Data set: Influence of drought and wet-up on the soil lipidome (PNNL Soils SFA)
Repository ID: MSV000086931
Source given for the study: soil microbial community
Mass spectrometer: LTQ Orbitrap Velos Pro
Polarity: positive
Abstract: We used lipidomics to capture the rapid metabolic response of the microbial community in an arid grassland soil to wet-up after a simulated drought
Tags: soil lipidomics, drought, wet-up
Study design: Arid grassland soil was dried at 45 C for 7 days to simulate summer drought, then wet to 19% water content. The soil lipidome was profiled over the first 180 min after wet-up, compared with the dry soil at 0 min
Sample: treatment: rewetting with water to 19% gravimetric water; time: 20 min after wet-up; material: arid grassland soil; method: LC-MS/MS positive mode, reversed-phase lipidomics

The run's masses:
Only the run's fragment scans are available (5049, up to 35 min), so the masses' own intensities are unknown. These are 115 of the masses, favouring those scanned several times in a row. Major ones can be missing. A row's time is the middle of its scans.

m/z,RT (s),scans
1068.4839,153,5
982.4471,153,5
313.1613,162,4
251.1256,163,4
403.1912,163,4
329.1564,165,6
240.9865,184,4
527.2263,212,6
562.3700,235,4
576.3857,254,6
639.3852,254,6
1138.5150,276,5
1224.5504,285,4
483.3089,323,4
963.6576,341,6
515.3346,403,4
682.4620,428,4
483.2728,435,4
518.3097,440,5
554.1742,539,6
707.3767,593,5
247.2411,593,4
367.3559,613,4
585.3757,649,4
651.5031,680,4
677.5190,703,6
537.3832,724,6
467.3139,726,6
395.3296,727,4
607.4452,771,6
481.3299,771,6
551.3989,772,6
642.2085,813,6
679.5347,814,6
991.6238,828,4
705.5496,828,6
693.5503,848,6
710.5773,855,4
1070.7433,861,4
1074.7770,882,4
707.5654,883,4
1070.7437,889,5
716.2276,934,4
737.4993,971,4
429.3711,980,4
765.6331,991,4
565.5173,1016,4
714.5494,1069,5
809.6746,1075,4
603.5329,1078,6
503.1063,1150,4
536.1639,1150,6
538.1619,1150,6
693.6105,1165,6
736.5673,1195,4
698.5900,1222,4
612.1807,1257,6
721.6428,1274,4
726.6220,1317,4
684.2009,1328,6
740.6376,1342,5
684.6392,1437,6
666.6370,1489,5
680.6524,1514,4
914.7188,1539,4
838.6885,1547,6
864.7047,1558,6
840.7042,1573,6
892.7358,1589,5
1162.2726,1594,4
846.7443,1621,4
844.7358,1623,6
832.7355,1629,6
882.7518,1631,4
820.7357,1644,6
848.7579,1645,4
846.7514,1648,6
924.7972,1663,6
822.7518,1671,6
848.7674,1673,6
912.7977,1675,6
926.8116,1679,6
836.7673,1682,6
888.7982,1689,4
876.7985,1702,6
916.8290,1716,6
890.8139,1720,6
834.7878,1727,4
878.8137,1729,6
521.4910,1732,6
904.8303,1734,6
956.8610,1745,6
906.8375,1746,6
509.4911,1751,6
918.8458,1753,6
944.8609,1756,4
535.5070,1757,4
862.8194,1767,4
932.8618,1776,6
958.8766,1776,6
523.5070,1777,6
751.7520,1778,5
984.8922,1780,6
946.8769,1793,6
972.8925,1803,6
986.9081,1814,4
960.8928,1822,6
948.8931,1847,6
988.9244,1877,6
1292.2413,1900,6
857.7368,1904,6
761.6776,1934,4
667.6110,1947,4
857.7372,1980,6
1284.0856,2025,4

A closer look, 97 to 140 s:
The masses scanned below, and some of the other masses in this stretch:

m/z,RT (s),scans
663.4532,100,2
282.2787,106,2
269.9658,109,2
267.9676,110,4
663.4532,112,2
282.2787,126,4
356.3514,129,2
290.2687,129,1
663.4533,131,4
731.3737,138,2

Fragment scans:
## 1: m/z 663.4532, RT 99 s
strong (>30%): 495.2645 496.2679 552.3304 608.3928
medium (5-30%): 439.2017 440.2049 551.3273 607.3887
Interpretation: The ion is C42H64O4P+. Much of the strong signal is not assigned to this ion.

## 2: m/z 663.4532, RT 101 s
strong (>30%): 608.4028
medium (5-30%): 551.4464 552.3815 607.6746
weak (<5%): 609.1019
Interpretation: The ion is C42H64O4P+. This scan alone may not settle the call.

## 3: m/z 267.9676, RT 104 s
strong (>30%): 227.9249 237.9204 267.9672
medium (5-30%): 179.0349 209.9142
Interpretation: Reads as inorganic or metal-containing ion.

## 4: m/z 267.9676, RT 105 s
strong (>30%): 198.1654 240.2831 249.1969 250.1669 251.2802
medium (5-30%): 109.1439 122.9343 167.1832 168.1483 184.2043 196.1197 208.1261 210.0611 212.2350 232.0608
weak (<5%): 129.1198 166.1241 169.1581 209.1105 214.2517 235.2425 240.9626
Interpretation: Reads as inorganic or metal-containing ion. This scan alone may not settle the call.

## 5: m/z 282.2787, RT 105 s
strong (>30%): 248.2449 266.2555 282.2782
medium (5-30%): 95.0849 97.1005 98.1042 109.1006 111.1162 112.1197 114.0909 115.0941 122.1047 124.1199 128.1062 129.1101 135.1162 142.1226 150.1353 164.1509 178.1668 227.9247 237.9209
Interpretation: The ion is C18H36NO+. Much of the strong signal is not assigned to this ion.

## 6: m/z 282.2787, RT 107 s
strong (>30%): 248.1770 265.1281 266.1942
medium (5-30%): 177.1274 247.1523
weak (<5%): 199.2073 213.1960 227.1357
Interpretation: Best ion formula, uncertain: C18H36NO+. This scan alone may not settle the call. Much of the strong signal is not assigned to this ion.

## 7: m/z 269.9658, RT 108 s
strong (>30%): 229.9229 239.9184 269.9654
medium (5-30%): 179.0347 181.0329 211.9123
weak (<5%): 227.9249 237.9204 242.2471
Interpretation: Reads as inorganic or metal-containing ion.

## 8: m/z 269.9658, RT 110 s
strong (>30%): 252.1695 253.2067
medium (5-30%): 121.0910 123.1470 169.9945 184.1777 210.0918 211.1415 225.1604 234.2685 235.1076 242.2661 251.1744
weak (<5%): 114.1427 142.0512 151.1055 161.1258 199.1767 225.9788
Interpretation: Reads as inorganic or metal-containing ion. This scan alone may not settle the call.

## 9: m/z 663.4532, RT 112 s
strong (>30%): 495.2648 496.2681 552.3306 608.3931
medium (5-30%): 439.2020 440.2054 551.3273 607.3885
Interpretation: The ion is C42H64O4P+. Much of the strong signal is not assigned to this ion.

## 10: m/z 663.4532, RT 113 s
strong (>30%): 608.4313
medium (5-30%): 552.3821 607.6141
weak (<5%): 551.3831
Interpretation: [M+H]+ of C42H63O4P, probably Tris(2,4-di-tert-butylphenyl)phosphate, CC(C)(C)c1ccc(OP(=O)(Oc2ccc(C(C)(C)C)cc2C(C)(C)C)Oc2ccc(C(C)(C)C)cc2C(C)(C)C)c(C(C)(C)C)c1. This scan alone may not settle the call.
Annotated peaks: 608.4313 = C39H61O3P+•
Possible structures for C42H63O4P [M+H]+ (probability): Tris(2,4-di-tert-butylphenyl)phosphate, CC(C)(C)c1ccc(OP(=O)(Oc2ccc(C(C)(C)C)cc2C(C)(C)C)Oc2ccc(C(C)(C)C)cc2C(C)(C)C)c(C(C)(C)C)c1 (0.77) | other (0.23)

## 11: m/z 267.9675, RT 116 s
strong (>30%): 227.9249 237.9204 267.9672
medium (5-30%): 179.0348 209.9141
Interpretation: Reads as inorganic or metal-containing ion.

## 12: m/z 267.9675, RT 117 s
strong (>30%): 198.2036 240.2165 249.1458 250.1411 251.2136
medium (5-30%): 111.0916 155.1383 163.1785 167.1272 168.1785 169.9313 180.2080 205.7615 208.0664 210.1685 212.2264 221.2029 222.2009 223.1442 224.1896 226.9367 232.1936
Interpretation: Reads as inorganic or metal-containing ion. This scan alone may not settle the call.

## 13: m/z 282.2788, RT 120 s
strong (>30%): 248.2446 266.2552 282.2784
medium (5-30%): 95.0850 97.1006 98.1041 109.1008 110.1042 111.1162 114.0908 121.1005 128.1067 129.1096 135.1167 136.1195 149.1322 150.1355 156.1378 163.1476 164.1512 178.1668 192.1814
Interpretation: The ion is C18H36NO+. Much of the strong signal is not assigned to this ion.

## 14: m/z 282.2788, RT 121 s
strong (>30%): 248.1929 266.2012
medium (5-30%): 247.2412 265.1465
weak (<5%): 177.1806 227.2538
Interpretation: Best ion formula, uncertain: C18H36NO+. This scan alone may not settle the call. Much of the strong signal is not assigned to this ion.

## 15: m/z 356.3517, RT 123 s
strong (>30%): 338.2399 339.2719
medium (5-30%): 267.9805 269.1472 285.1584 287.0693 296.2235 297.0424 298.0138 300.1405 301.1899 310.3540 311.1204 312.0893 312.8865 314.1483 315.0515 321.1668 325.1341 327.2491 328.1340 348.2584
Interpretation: Best ion formula, uncertain: C22H46NO2+. Much of the strong signal is not assigned to this ion.

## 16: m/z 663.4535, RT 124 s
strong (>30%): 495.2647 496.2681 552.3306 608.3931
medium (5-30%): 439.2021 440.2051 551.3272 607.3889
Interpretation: The ion is C42H64O4P+. Much of the strong signal is not assigned to this ion.

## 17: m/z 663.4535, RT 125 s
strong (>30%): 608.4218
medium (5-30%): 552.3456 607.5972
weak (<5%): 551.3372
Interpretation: The ion is C42H64O4P+. This scan alone may not settle the call.

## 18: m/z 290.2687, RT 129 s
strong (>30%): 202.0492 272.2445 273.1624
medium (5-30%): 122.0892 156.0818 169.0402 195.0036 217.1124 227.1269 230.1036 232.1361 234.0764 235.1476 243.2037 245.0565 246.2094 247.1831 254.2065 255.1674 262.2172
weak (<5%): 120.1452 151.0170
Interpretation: Best ion formula, uncertain: C16H36NO3+. This scan alone may not settle the call. Much of the strong signal is not assigned to this ion.

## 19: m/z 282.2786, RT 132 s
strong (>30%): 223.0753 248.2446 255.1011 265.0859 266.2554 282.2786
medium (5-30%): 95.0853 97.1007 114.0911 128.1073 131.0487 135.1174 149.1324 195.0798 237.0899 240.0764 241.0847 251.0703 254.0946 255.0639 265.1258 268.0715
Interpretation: Best ion formula, uncertain: C18H36NO+. This scan alone may not settle the call. Much of the strong signal is not assigned to this ion.

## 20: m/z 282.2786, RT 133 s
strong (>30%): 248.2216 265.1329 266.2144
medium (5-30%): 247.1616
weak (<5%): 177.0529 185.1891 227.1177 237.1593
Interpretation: Best ion formula, uncertain: C18H36NO+. Much of the strong signal is not assigned to this ion.

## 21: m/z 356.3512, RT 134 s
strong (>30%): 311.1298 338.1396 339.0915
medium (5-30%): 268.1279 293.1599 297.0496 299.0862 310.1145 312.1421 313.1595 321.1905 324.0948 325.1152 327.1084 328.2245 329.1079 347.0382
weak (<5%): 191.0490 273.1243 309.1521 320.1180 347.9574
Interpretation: Best ion formula, uncertain: C22H46NO2+. Much of the strong signal is not assigned to this ion.

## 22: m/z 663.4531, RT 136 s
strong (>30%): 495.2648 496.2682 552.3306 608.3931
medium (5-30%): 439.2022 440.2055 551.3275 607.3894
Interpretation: The ion is C42H64O4P+. Much of the strong signal is not assigned to this ion.

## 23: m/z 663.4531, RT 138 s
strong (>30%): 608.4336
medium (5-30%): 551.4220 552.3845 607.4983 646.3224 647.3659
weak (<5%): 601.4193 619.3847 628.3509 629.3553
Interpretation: [M+H]+ of C42H63O4P, probably Tris(2,4-di-tert-butylphenyl)phosphate, CC(C)(C)c1ccc(OP(=O)(Oc2ccc(C(C)(C)C)cc2C(C)(C)C)Oc2ccc(C(C)(C)C)cc2C(C)(C)C)c(C(C)(C)C)c1. Class: Organic phosphoric acids and derivatives. This scan alone may not settle the call.
Annotated peaks: 608.4336 = C39H61O3P+•
Possible structures for C42H63O4P [M+H]+ (probability): Tris(2,4-di-tert-butylphenyl)phosphate, CC(C)(C)c1ccc(OP(=O)(Oc2ccc(C(C)(C)C)cc2C(C)(C)C)Oc2ccc(C(C)(C)C)cc2C(C)(C)C)c(C(C)(C)C)c1 (0.77) | other (0.23)

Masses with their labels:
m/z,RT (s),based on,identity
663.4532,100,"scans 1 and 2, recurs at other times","probably C42H64O4P+ (the spectrum may be mixed) (perhaps background, or a peak's tail)"
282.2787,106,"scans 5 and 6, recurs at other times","probably C18H36NO+ (the spectrum may be mixed) (perhaps background, or a peak's tail)"
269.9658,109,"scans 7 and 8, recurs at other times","probably an inorganic or metal-containing ion (perhaps background, or a peak's tail)"
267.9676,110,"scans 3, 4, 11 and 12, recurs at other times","probably an inorganic or metal-containing ion (perhaps background, or a peak's tail)"
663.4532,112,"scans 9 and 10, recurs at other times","likely Tris(2,4-di-tert-butylphenyl)phosphate, C42H63O4P [M+H]+, usually a lab contaminant (perhaps background, or a peak's tail)"
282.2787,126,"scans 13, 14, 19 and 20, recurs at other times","probably C18H36NO+ (the spectrum may be mixed) (perhaps background, or a peak's tail)"
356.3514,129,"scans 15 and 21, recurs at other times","tentatively C22H46NO2+ (the spectrum may be mixed) (perhaps background, or a peak's tail)"
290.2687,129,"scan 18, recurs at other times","tentatively C16H36NO3+ (the spectrum may be mixed) (perhaps background, or a peak's tail)"
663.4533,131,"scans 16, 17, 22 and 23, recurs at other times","likely Tris(2,4-di-tert-butylphenyl)phosphate, C42H63O4P [M+H]+, usually a lab contaminant (perhaps background, or a peak's tail)"
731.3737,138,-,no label